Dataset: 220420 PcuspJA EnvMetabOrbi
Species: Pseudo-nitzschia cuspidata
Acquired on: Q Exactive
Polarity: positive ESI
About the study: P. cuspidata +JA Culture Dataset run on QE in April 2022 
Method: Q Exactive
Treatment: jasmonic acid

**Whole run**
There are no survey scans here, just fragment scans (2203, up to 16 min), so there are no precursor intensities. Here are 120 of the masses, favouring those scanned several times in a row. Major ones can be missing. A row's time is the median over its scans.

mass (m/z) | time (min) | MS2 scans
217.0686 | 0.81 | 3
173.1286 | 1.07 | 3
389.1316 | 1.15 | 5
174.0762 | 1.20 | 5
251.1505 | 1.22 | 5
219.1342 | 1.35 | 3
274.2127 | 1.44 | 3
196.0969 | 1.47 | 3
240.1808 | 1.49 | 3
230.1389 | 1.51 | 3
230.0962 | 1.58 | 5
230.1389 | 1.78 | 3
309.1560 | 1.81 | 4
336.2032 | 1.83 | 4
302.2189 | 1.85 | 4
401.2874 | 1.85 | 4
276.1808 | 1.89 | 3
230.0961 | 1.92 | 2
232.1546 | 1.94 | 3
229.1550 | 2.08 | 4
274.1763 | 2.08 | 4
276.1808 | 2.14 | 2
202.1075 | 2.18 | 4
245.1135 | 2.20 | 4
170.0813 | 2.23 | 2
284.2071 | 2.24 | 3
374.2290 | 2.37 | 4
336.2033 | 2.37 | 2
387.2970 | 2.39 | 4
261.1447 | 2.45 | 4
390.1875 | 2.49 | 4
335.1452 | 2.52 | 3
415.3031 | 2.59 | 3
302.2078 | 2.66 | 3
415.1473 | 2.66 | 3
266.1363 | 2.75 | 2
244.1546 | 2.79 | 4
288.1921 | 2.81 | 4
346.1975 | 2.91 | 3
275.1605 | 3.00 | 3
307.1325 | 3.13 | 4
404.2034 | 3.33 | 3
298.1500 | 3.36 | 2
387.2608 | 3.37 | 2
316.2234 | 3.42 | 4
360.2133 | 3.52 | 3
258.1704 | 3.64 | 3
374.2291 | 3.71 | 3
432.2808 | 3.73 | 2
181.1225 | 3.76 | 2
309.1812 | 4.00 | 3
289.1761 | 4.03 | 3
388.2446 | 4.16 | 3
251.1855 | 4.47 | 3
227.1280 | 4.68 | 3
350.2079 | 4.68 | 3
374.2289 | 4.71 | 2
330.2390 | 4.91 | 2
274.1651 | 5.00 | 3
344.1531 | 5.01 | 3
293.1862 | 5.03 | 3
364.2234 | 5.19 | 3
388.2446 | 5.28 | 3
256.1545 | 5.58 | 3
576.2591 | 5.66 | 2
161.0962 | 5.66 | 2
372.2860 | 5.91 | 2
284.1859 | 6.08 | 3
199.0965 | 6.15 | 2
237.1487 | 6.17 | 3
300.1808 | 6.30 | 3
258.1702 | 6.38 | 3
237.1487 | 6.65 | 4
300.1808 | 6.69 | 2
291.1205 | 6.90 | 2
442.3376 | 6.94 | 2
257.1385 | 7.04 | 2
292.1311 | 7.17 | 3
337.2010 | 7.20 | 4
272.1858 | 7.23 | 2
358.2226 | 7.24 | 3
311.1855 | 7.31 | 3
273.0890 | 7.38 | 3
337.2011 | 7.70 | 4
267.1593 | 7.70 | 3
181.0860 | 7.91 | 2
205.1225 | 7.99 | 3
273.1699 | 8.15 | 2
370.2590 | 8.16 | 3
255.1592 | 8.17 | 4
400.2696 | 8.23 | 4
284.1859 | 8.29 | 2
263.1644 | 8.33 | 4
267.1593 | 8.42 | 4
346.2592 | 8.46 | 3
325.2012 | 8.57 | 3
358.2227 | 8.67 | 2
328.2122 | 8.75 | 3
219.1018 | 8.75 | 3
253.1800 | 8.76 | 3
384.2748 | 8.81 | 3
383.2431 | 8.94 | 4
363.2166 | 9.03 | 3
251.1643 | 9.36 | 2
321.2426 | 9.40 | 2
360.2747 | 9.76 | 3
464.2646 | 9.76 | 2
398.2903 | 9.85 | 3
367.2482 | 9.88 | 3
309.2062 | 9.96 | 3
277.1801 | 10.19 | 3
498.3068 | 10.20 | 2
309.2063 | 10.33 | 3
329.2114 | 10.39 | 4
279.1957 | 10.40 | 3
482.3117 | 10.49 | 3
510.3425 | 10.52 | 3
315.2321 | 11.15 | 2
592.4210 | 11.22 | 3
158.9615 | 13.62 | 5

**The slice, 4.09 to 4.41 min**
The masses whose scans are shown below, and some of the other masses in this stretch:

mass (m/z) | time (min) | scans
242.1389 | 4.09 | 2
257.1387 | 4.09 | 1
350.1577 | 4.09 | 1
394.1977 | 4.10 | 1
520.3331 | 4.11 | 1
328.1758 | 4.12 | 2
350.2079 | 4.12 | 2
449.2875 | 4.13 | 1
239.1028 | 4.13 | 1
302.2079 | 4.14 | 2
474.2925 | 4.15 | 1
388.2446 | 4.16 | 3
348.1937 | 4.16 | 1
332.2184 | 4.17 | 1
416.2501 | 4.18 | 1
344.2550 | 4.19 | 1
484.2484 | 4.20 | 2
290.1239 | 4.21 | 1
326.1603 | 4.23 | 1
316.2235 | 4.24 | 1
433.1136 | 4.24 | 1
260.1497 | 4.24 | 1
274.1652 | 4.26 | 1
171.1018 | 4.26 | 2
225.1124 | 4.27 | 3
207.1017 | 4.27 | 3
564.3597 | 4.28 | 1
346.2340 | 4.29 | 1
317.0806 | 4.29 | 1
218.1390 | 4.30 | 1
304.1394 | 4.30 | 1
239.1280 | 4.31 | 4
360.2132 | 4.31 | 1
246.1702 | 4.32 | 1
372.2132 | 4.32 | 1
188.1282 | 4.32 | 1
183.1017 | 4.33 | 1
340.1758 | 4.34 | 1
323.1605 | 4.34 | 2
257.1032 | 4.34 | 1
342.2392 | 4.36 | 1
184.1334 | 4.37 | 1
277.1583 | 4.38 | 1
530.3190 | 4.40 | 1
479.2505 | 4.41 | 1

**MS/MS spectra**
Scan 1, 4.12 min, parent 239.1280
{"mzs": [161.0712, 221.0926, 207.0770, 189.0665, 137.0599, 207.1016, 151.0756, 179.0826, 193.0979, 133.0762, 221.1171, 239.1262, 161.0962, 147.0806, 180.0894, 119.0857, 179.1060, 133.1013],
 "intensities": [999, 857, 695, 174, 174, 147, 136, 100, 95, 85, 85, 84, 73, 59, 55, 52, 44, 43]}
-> Ion formula C13H19O4+; adduct and structure open. A better scan would help confirm this. Much of the strong signal is not assigned to this ion.

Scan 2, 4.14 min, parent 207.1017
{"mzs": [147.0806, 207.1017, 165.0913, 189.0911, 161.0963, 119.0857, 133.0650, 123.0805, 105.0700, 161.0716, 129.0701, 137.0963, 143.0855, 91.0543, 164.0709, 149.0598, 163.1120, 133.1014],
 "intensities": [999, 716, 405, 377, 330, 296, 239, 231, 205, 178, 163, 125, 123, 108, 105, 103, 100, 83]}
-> Ion formula C12H15O3+; adduct and structure open.
Peaks: 91.0543 C7H7+ (loss of C5H8O3) | 105.0700 C8H9+ (loss of C4H6O3) | 119.0857 C9H11+ (loss of C3H4O3) | 129.0701 C10H9+ (loss of C2H6O3) | 133.0650 C9H9O+ (loss of C3H6O2) | 137.0963 C9H13O+ (loss of C3H2O2) | 143.0855 C11H11+ (loss of CH2O2 + H2O) | 147.0806 C10H11O+ (loss of C2H4O2) | 149.0598 C9H9O2+ (loss of C3H6O) | 161.0963 C11H13O+ (loss of CH2O2) | 163.1120 C11H15O+ (loss of CO2) | 165.0913 C10H13O2+ (loss of C2H2O) | 189.0911 C12H13O2+ (loss of H2O) | 207.1017 C12H15O3+ precursor

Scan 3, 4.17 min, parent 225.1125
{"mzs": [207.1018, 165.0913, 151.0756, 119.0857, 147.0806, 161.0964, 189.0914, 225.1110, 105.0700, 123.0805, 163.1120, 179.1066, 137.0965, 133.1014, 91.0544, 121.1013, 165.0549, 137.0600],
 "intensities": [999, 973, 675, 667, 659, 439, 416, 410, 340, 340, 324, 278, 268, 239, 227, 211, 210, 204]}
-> Ion formula C12H17O4+; adduct and structure open.
Peaks: 91.0544 C7H7+ (loss of C5H10O4) | 105.0700 C8H9+ (loss of C4H8O4) | 119.0857 C9H11+ (loss of C3H6O4) | 137.0600 C8H9O2+ (loss of C4H8O2) | 137.0965 C9H13O+ (loss of C3H4O3) | 147.0806 C10H11O+ (loss of C2H6O3) | 151.0756 C9H11O2+ (loss of C3H6O2) | 161.0964 C11H13O+ (loss of CH2O2 + H2O) | 163.1120 C11H15O+ (loss of CH2O3) | 165.0549 C9H9O3+ (loss of C3H8O) | 165.0913 C10H13O2+ (loss of C2H4O2) | 179.1066 C11H15O2+ (loss of CH2O2) | 189.0914 C12H13O2+ (loss of 2 H2O) | 207.1018 C12H15O3+ (loss of H2O) | 225.1110 C12H17O4+ precursor

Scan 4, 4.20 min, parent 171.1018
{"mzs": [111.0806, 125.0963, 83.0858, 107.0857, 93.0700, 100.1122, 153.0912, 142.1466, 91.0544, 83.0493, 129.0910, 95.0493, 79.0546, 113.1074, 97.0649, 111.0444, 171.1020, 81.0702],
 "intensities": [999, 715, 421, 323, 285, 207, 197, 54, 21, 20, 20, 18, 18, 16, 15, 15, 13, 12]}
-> Ion formula C9H15O3+; adduct and structure open. May be an in-source fragment.
Peaks: 83.0858 C6H11+ (loss of C3H4O3) | 93.0700 C7H9+ (loss of C2H6O3) | 107.0857 C8H11+ (loss of CH2O2 + H2O) | 111.0806 C7H11O+ (loss of C2H4O2) | 125.0963 C8H13O+ (loss of CH2O2) | 153.0912 C9H13O2+ (loss of H2O) | 171.1020 C9H15O3+ precursor

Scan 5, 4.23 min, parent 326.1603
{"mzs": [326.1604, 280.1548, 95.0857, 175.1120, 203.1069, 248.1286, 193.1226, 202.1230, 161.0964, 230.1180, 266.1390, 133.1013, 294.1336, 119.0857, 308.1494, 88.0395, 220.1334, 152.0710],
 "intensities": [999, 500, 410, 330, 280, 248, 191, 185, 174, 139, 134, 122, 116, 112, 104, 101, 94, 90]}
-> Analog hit: 3-Pyrrolidineacetic acid, 2-carboxy-4-[(1Z,3E,5R)-5-carboxy-1-methyl-1,3-hexadien-1-yl]-, (2S,3S,4S)- | CC(=CC=CC(C)C(=O)O)C1CNC(C(=O)O)C1CC(=O)O | [M+H]+ | delta +14.0157 | +CH2. 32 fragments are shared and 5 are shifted. So [M+H]+ of C16H23NO6. Most simply one more CH2 (methylated form or homolog), position undetermined. The scaffold is a hypothesis.
Peaks: 88.0395 C3H6NO2+ | 95.0857 C7H11+ | 119.0857 C9H11+ | 152.0710 C8H10NO2+ (loss of C8H14O4) | 161.0964 C11H13O+ (loss of C5H11NO5) | 175.1120 C12H15O+ (loss of C4H9NO5) | 193.1226 C12H17O2+ (loss of C4H7NO4) | 202.1230 C13H16NO+ (loss of C3H8O5) | 203.1069 C13H15O2+ (loss of C3H9NO4) | 220.1334 C13H18NO2+ (loss of C3H6O4) | 230.1180 C14H16NO2+ | 248.1286 C14H18NO3+ (loss of C2H6O3) | 266.1390 C14H20NO4+ (loss of C2H4O2) | 280.1548 C15H22NO4+ (loss of CH2O2) | 294.1336 C15H20NO5+ (loss of CH4O) | 308.1494 C16H22NO5+ (loss of H2O) | 326.1604 C16H24NO6+ precursor

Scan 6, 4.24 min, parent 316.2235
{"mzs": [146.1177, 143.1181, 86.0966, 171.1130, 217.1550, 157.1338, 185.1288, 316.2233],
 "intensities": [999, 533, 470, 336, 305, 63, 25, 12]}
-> Likely formula C15H29N3O4 ([M+H]+, ion C15H30N3O4+).
Peaks: 86.0966 C5H12N+ | 143.1181 C7H15N2O+ (loss of C8H15NO3) | 146.1177 C7H16NO2+ (loss of C8H14N2O2) | 157.1338 C8H17N2O+ (loss of C7H13NO3) | 171.1130 C8H15N2O2+ (loss of C7H15NO2) | 217.1550 C10H21N2O3+ (loss of C5H9NO) | 316.2233 C15H30N3O4+ precursor

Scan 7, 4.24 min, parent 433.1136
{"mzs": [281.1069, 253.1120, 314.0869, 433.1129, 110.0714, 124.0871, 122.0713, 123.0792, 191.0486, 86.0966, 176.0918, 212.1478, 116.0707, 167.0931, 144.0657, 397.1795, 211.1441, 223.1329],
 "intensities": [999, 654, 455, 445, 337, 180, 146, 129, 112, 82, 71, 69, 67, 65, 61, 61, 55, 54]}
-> Tentative formulas, best first: C14H21N6O8S+ 0.40. By mass alone: 167.0931 C7H11N4O+, 144.0657 C6H10NO3+, 124.0871 C6H10N3+, 122.0713 C6H8N3+, 116.0707 C5H10NO2+, 110.0714 C5H8N3+, 86.0966 C5H12N+. Often a marker: 110.0714 (histidine immonium); isomers are possible.

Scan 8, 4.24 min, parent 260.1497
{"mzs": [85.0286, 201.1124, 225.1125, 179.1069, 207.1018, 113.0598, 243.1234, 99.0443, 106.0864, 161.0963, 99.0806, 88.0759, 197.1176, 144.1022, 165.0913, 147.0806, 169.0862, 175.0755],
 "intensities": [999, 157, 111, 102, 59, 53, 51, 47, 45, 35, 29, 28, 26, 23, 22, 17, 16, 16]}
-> Fragments are those of a acylcarnitine. Mass fits CAR 5:1;O, C12H21NO5, as [M+H]+.
Peaks: 85.0286 C4H5O2+ (loss of C8H17NO3) | 99.0443 C5H7O2+ (loss of C7H15NO3) | 106.0864 C4H12NO2+ (loss of C8H10O3) | 113.0598 C6H9O2+ (loss of C6H13NO3) | 179.1069 C11H15O2+ | 201.1124 C10H17O4+ (loss of C2H5NO) | 207.1018 C12H15O3+ (loss of 2 H2O + NH3) | 225.1125 C12H17O4+ (loss of H2O + NH3) | 243.1234 C12H19O5+ (loss of NH3)

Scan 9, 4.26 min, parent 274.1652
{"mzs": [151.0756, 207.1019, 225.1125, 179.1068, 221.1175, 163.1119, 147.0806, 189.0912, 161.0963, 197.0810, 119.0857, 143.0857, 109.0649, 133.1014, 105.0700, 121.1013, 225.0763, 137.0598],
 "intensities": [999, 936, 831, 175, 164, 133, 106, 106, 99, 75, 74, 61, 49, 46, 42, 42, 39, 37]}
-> Likely formula C13H20O5 ([M+NH4]+, ion C13H24NO5+).
Peaks: 105.0700 C8H9+ | 109.0649 C7H9O+ (loss of C6H15NO4) | 119.0857 C9H11+ | 143.0857 C11H11+ | 147.0806 C10H11O+ | 161.0963 C11H13O+ | 163.1119 C11H15O+ | 179.1068 C11H15O2+ | 189.0912 C12H13O2+ | 197.0810 C10H13O4+ | 207.1019 C12H15O3+ | 221.1175 C13H17O3+ (loss of 2 H2O + NH3) | 225.1125 C12H17O4+

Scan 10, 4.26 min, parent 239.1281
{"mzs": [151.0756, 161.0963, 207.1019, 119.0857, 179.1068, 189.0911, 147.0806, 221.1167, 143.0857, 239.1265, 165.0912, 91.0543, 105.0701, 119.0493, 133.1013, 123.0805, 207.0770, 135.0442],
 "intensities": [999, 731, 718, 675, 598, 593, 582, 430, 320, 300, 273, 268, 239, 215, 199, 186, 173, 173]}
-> Ion formula C13H19O4+; adduct and structure open.
Peaks: 91.0543 C7H7+ (loss of C6H12O4) | 105.0701 C8H9+ (loss of C5H10O4) | 119.0493 C8H7O+ (loss of C5H12O3) | 119.0857 C9H11+ (loss of C4H8O4) | 135.0442 C8H7O2+ (loss of C5H12O2) | 143.0857 C11H11+ | 147.0806 C10H11O+ (loss of C3H8O3) | 151.0756 C9H11O2+ (loss of C4H8O2) | 161.0963 C11H13O+ (loss of C2H6O3) | 165.0912 C10H13O2+ (loss of C3H6O2) | 179.1068 C11H15O2+ (loss of C2H4O2) | 189.0911 C12H13O2+ | 207.1019 C12H15O3+ (loss of CH4O) | 221.1167 C13H17O3+ (loss of H2O) | 239.1265 C13H19O4+ precursor

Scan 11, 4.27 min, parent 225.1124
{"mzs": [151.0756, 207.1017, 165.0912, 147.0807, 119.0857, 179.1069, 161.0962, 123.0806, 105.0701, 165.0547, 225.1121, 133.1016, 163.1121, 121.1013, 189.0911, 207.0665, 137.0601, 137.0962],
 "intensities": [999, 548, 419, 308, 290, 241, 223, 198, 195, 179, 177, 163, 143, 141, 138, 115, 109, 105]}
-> Ion formula C12H17O4+; adduct and structure open.
Peaks: 105.0701 C8H9+ (loss of C4H8O4) | 119.0857 C9H11+ (loss of C3H6O4) | 137.0601 C8H9O2+ (loss of C4H8O2) | 137.0962 C9H13O+ (loss of C3H4O3) | 147.0807 C10H11O+ (loss of C2H6O3) | 151.0756 C9H11O2+ (loss of C3H6O2) | 161.0962 C11H13O+ (loss of CH2O2 + H2O) | 163.1121 C11H15O+ (loss of CH2O3) | 165.0547 C9H9O3+ (loss of C3H8O) | 165.0912 C10H13O2+ (loss of C2H4O2) | 179.1069 C11H15O2+ (loss of CH2O2) | 189.0911 C12H13O2+ (loss of 2 H2O) | 207.1017 C12H15O3+ (loss of H2O) | 225.1121 C12H17O4+ precursor

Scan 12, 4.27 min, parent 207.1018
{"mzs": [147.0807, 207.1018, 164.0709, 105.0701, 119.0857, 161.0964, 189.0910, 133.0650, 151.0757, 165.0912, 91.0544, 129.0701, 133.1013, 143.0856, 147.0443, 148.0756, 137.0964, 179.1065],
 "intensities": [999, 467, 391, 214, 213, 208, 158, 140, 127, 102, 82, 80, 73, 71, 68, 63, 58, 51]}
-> Ion formula C12H15O3+; adduct and structure open.
Peaks: 91.0544 C7H7+ (loss of C5H8O3) | 105.0701 C8H9+ (loss of C4H6O3) | 119.0857 C9H11+ (loss of C3H4O3) | 129.0701 C10H9+ (loss of C2H6O3) | 133.0650 C9H9O+ (loss of C3H6O2) | 137.0964 C9H13O+ (loss of C3H2O2) | 143.0856 C11H11+ (loss of CH2O2 + H2O) | 147.0443 C9H7O2+ (loss of C3H8O) | 147.0807 C10H11O+ (loss of C2H4O2) | 151.0757 C9H11O2+ (loss of C3H4O) | 161.0964 C11H13O+ (loss of CH2O2) | 165.0912 C10H13O2+ (loss of C2H2O) | 179.1065 C11H15O2+ (loss of CO) | 189.0910 C12H13O2+ (loss of H2O) | 207.1018 C12H15O3+ precursor

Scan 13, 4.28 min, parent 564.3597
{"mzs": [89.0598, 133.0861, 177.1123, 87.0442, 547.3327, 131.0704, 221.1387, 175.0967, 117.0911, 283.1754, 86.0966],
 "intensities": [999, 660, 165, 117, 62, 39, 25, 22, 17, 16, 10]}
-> Level 2: dodecaethylene glycol | C24H50O13 | [M+NH4]+ | O(CCOCCOCCO)CCOCCOCCOCCOCCOCCOCCOCCOCCO.
Peaks: 87.0442 C4H7O2+ | 89.0598 C4H9O2+ | 117.0911 C6H13O2+ | 131.0704 C6H11O3+ | 175.0967 C8H15O4+ | 177.1123 C8H17O4+ | 221.1387 C10H21O5+ | 547.3327 C24H51O13+ (loss of NH3)

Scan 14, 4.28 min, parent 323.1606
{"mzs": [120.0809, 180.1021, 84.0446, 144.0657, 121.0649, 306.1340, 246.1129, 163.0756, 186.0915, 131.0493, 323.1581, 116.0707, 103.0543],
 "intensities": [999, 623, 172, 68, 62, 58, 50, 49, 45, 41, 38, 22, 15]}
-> Ion formula C16H23N2O5+; adduct and structure open. Likely class: Carboxylic acids and derivatives.
Peaks: 84.0446 C4H6NO+ | 120.0809 C8H10N+ | 121.0649 C8H9O+ | 131.0493 C9H7O+ (loss of C7H16N2O4) | 144.0657 C6H10NO3+ (loss of C10H13NO2) | 163.0756 C10H11O2+ (loss of C6H12N2O3) | 180.1021 C10H14NO2+ (loss of C6H9NO3) | 186.0915 C12H12NO+ (loss of C4H11NO4) | 246.1129 C14H16NO3+ (loss of C2H7NO2) | 306.1340 C16H20NO5+ (loss of NH3) | 323.1581 C16H23N2O5+ precursor

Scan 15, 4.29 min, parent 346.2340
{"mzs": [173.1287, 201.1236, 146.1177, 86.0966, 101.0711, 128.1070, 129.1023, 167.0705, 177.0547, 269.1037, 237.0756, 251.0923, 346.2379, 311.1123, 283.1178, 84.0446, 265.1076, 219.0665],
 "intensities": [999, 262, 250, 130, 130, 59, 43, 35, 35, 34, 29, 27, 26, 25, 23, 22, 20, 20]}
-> Likely formula C16H31N3O5 ([M+H]+, ion C16H32N3O5+).
Peaks: 86.0966 C5H12N+ | 101.0711 C4H9N2O+ | 128.1070 C7H14NO+ | 129.1023 C6H13N2O+ | 146.1177 C7H16NO2+ | 173.1287 C8H17N2O2+ (loss of C8H15NO3) | 201.1236 C9H17N2O3+ (loss of C7H15NO2) | 346.2379 C16H32N3O5+ precursor

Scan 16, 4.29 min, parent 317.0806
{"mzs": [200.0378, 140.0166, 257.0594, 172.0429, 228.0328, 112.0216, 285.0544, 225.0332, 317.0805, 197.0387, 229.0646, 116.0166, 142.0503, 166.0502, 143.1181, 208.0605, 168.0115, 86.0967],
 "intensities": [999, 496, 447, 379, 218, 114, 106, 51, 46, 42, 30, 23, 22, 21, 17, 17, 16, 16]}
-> Likely formula C12H16N2O6S ([M+H]+, ion C12H17N2O6S+).
Possible structures for C12H16N2O6S [M+H]+ (probability): COC(=O)CNC(=O)C1CSC2(C(=O)OC)CCC(=O)N12 (in silico) (11%) | something else (89%)
Peaks: 112.0216 C5H6NS+ | 140.0166 C6H6NOS+ (loss of C6H11NO5) | 172.0429 C7H10NO2S+ (loss of C5H7NO4) | 197.0387 C8H9N2O2S+ (loss of C4H8O4) | 200.0378 C8H10NO3S+ (loss of C4H7NO3) | 225.0332 C9H9N2O3S+ (loss of C3H8O3) | 228.0328 C9H10NO4S+ (loss of C3H7NO2) | 257.0594 C10H13N2O4S+ (loss of C2H4O2) | 285.0544 C11H13N2O5S+ (loss of CH4O) | 317.0805 C12H17N2O6S+ precursor

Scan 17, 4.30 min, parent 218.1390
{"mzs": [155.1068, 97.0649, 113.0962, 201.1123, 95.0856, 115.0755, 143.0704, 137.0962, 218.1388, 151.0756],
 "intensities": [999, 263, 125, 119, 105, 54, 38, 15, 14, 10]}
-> Ion formula C10H20NO4+; adduct and structure open.
Peaks: 95.0856 C7H11+ (loss of C3H9NO4) | 97.0649 C6H9O+ (loss of C4H11NO3) | 113.0962 C7H13O+ (loss of C3H7NO3) | 115.0755 C6H11O2+ (loss of C4H9NO2) | 155.1068 C9H15O2+ (loss of CH5NO2) | 201.1123 C10H17O4+ (loss of NH3) | 218.1388 C10H20NO4+ precursor

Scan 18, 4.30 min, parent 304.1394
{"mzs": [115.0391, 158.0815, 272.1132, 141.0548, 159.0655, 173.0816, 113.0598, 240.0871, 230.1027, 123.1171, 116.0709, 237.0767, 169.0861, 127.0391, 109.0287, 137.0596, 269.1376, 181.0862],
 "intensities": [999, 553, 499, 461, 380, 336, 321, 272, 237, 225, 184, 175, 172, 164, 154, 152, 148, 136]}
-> Ion formula C13H22NO7+; adduct and structure open.
Peaks: 109.0287 C6H5O2+ (loss of C7H17NO5) | 113.0598 C6H9O2+ (loss of C7H13NO5) | 115.0391 C5H7O3+ (loss of C8H15NO4) | 116.0709 C5H10NO2+ (loss of C8H12O5) | 123.1171 C9H15+ (loss of C4H7NO7) | 127.0391 C6H7O3+ (loss of C7H15NO4) | 137.0596 C8H9O2+ (loss of C5H13NO5) | 141.0548 C7H9O3+ (loss of C6H13NO4) | 158.0815 C7H12NO3+ (loss of C6H10O4) | 159.0655 C7H11O4+ (loss of C6H11NO3) | 169.0861 C9H13O3+ (loss of C4H9NO4) | 173.0816 C8H13O4+ (loss of C5H9NO3) | 181.0862 C10H13O3+ (loss of C3H9NO4) | 230.1027 C10H16NO5+ (loss of C3H6O2) | 237.0767 C12H13O5+ | 240.0871 C11H14NO5+ | 272.1132 C12H18NO6+ (loss of CH4O)

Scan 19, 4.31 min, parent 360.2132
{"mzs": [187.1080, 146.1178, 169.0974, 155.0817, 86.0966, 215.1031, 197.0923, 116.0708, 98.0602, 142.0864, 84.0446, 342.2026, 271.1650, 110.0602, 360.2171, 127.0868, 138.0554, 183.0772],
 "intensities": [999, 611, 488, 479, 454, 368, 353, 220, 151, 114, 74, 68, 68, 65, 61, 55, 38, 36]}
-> Likely formula C16H29N3O6 ([M+H]+, ion C16H30N3O6+). Likely class: Polypeptides.
Peaks: 84.0446 C4H6NO+ | 86.0966 C5H12N+ | 98.0602 C5H8NO+ | 110.0602 C6H8NO+ | 116.0708 C5H10NO2+ | 127.0868 C6H11N2O+ | 142.0864 C7H12NO2+ | 146.1178 C7H16NO2+ | 155.0817 C7H11N2O2+ | 169.0974 C8H13N2O2+ (loss of C8H17NO4) | 187.1080 C8H15N2O3+ (loss of C8H15NO3) | 197.0923 C9H13N2O3+ (loss of C7H17NO3) | 215.1031 C9H15N2O4+ (loss of C7H15NO2) | 271.1650 C13H23N2O4+ (loss of C3H7NO2) | 342.2026 C16H28N3O5+ (loss of H2O) | 360.2171 C16H30N3O6+ precursor

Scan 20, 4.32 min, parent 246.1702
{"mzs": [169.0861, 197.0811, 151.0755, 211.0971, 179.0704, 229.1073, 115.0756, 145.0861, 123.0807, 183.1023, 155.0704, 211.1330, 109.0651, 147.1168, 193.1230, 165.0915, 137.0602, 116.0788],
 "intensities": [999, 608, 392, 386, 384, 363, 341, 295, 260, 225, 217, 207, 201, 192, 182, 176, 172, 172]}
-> Likely formula C12H20O4 ([M+NH4]+, ion C12H24NO4+).
Peaks: 109.0651 C7H9O+ | 115.0756 C6H11O2+ (loss of C6H13NO2) | 145.0861 C7H13O3+ (loss of C5H11NO) | 147.1168 C11H15+ | 151.0755 C9H11O2+ | 165.0915 C10H13O2+ | 169.0861 C9H13O3+ | 183.1023 C10H15O3+ | 193.1230 C12H17O2+ (loss of 2 H2O + NH3) | 211.1330 C12H19O3+ (loss of H2O + NH3)

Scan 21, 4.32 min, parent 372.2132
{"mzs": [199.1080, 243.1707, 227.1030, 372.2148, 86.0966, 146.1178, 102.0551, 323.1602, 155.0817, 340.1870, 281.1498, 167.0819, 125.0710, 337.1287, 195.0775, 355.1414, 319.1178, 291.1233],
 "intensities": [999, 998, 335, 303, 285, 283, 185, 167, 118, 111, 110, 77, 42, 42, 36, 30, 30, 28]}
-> Likely formula C17H29N3O6 ([M+H]+, ion C17H30N3O6+).
Peaks: 86.0966 C5H12N+ | 102.0551 C4H8NO2+ | 125.0710 C6H9N2O+ | 146.1178 C7H16NO2+ | 155.0817 C7H11N2O2+ | 167.0819 C8H11N2O2+ | 199.1080 C9H15N2O3+ (loss of C8H15NO3) | 227.1030 C10H15N2O4+ (loss of C7H15NO2) | 243.1707 C12H23N2O3+ (loss of C5H7NO3) | 281.1498 C14H21N2O4+ (loss of C3H9NO2) | 323.1602 C16H23N2O5+ | 340.1870 C16H26N3O5+ (loss of CH4O) | 372.2148 C17H30N3O6+ precursor

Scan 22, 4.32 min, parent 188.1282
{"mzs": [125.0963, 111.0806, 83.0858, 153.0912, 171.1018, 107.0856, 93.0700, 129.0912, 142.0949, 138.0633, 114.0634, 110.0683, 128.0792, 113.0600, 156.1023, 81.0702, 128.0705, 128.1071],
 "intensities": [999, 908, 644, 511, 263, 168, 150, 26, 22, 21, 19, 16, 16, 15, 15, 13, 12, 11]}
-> Ion formula C9H18NO3+; adduct and structure open. Likely class: Lactones.
Peaks: 83.0858 C6H11+ (loss of C3H7NO3) | 93.0700 C7H9+ | 107.0856 C8H11+ | 111.0806 C7H11O+ (loss of C2H7NO2) | 125.0963 C8H13O+ (loss of CH5NO2) | 153.0912 C9H13O2+ (loss of H2O + NH3) | 171.1018 C9H15O3+ (loss of NH3)

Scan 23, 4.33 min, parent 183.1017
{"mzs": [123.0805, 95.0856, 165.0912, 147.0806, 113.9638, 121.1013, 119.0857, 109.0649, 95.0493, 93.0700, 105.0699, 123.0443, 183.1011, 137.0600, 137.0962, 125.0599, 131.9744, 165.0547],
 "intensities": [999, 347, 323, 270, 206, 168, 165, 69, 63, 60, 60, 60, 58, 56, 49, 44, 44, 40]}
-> Ion formula C10H15O3+; adduct and structure open.
Peaks: 93.0700 C7H9+ (loss of C3H6O3) | 95.0493 C6H7O+ (loss of C4H8O2) | 95.0856 C7H11+ (loss of C3H4O3) | 105.0699 C8H9+ (loss of C2H6O3) | 109.0649 C7H9O+ (loss of C3H6O2) | 119.0857 C9H11+ (loss of CH2O2 + H2O) | 123.0443 C7H7O2+ (loss of C3H8O) | 125.0599 C7H9O2+ (loss of C3H6O) | 137.0600 C8H9O2+ (loss of C2H6O) | 137.0962 C9H13O+ (loss of CH2O2) | 147.0806 C10H11O+ (loss of 2 H2O) | 165.0912 C10H13O2+ (loss of H2O) | 183.1011 C10H15O3+ precursor

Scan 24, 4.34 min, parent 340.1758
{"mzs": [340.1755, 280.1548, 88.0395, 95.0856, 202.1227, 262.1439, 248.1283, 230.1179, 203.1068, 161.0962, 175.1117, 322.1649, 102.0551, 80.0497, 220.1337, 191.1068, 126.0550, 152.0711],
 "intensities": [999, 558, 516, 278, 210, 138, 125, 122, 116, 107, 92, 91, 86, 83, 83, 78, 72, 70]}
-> Likely formula C17H25NO6 ([M+H]+, ion C17H26NO6+).
Peaks: 80.0497 C5H6N+ | 88.0395 C3H6NO2+ | 95.0856 C7H11+ | 102.0551 C4H8NO2+ | 126.0550 C6H8NO2+ | 152.0711 C8H10NO2+ (loss of C9H16O4) | 161.0962 C11H13O+ (loss of C6H13NO5) | 175.1117 C12H15O+ (loss of C5H11NO5) | 191.1068 C12H15O2+ (loss of C5H11NO4) | 202.1227 C13H16NO+ (loss of C4H10O5) | 203.1068 C13H15O2+ (loss of C4H11NO4) | 220.1337 C13H18NO2+ (loss of C4H8O4) | 230.1179 C14H16NO2+ | 248.1283 C14H18NO3+ (loss of C3H8O3) | 262.1439 C15H20NO3+ (loss of C2H6O3) | 280.1548 C15H22NO4+ (loss of C2H4O2) | 322.1649 C17H24NO5+ (loss of H2O) | 340.1755 C17H26NO6+ precursor

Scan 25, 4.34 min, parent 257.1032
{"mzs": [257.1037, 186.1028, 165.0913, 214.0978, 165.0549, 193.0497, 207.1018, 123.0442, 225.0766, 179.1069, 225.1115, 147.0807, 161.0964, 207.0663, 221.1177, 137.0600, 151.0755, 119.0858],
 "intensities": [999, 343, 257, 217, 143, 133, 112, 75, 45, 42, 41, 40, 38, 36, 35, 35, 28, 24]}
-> [M+H]+ of C13H12N4O2; a weak lead is Lumiflavin, Cc1cc2nc3c(O)nc(=O)nc-3n(C)c2cc1C or something close to it. A better scan would help confirm this.
Possible structures for C13H12N4O2 [M+H]+ (probability): Lumiflavin, Cc1cc2nc3c(O)nc(=O)nc-3n(C)c2cc1C (34%) | something else (66%)
Peaks: 119.0858 C9H11+ (loss of C4H2N4O2) | 123.0442 C7H7O2+ (loss of C6H6N4) | 137.0600 C8H9O2+ (loss of C5H4N4) | 147.0807 C10H11O+ (loss of C3H2N4O) | 151.0755 C9H11O2+ (loss of C4H2N4) | 161.0964 C11H13O+ (loss of C2N4O) | 186.1028 C11H12N3+ (loss of C2HNO2) | 207.0663 C12H7N4+ | 214.0978 C12H12N3O+ (loss of HNCO) | 225.0766 C12H9N4O+ (loss of CH4O) | 257.1037 C13H13N4O2+ precursor

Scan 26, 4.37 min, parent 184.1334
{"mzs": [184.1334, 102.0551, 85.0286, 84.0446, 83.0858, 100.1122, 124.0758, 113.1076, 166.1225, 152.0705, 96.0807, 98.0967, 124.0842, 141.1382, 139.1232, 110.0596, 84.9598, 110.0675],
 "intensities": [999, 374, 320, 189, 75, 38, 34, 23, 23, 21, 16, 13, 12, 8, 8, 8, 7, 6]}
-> Ion formula C10H18NO2+; adduct and structure open.
Peaks: 83.0858 C6H11+ (loss of C4H7NO2) | 84.0446 C4H6NO+ (loss of C6H12O) | 85.0286 C4H5O2+ (loss of C6H13N) | 96.0807 C6H10N+ (loss of C4H8O2) | 100.1122 C6H14N+ (loss of C4H4O2) | 102.0551 C4H8NO2+ (loss of C6H10) | 124.0758 C7H10NO+ (loss of C3H8O) | 166.1225 C10H16NO+ (loss of H2O) | 184.1334 C10H18NO2+ precursor

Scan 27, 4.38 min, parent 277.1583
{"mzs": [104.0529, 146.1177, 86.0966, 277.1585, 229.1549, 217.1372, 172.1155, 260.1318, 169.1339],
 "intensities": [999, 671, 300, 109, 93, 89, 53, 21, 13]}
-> Likely formula C12H24N2O3S ([M+H]+, ion C12H25N2O3S+). Likely class: Carboxylic acids and derivatives.
Peaks: 86.0966 C5H12N+ (loss of C7H13NO3S) | 104.0529 C4H10NS+ (loss of C8H15NO3) | 146.1177 C7H16NO2+ (loss of C5H9NOS) | 172.1155 C9H18NS+ (loss of C3H7NO3) | 217.1372 C10H21N2OS+ (loss of C2H4O2) | 229.1549 C11H21N2O3+ (loss of CH4S) | 277.1585 C12H25N2O3S+ precursor

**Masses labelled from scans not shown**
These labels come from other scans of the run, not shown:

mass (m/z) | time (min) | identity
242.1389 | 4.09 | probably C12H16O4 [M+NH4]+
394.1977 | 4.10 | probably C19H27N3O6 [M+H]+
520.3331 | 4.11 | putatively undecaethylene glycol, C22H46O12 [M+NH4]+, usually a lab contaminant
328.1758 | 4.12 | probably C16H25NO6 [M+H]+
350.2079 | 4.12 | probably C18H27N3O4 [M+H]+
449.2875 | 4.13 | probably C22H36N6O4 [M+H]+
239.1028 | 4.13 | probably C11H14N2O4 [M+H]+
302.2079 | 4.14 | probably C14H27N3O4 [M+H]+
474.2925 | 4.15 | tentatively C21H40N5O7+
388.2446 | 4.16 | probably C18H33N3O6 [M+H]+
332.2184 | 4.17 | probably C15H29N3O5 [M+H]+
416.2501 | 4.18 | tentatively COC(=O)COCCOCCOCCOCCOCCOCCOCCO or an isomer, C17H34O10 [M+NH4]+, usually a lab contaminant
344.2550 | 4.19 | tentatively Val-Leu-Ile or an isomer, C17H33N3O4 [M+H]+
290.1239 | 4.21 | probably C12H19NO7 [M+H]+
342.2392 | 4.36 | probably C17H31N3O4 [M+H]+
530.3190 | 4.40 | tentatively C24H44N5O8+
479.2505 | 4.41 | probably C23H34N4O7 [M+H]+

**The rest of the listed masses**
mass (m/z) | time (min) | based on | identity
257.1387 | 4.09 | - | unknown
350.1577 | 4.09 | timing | probably [M+Na]+ of the molecule that gives 328.1758 (C16H25NO6)
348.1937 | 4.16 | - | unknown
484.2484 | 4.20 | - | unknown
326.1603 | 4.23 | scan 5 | probably C16H23NO6 [M+H]+
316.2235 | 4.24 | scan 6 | probably C15H29N3O4 [M+H]+
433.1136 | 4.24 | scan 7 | unknown
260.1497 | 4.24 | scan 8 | CAR 5:1;O, C12H21NO5 [M+H]+
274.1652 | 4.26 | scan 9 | probably C13H20O5 [M+NH4]+
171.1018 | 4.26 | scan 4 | C9H15O3+
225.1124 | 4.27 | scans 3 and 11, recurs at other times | C12H17O4+ (perhaps background, or a peak's tail)
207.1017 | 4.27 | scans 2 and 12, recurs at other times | C12H15O3+ (perhaps background, or a peak's tail)
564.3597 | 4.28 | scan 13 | putatively dodecaethylene glycol, C24H50O13 [M+NH4]+, usually a lab contaminant
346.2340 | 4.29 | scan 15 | probably C16H31N3O5 [M+H]+
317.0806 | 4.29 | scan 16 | probably C12H16N2O6S [M+H]+
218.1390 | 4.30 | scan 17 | C10H20NO4+
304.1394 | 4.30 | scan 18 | C13H22NO7+
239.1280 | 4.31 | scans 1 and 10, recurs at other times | probably C13H19O4+ (the spectrum may be mixed) (perhaps background, or a peak's tail)
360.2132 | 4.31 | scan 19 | probably C16H29N3O6 [M+H]+
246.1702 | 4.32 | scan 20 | probably C12H20O4 [M+NH4]+
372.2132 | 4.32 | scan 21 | probably C17H29N3O6 [M+H]+
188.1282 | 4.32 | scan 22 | C9H18NO3+
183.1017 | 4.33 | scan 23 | C10H15O3+
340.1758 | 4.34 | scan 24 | probably C17H25NO6 [M+H]+
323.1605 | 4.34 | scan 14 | C16H23N2O5+
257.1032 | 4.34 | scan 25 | tentatively Lumiflavin or an isomer, C13H12N4O2 [M+H]+
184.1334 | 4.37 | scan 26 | C10H18NO2+
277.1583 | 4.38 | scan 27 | probably C12H24N2O3S [M+H]+

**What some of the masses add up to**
- At 4.12 min, 2 masses probably come from one molecule, C16H25NO6: 328.1758 [M+H]+ and 350.1577 [M+Na]+.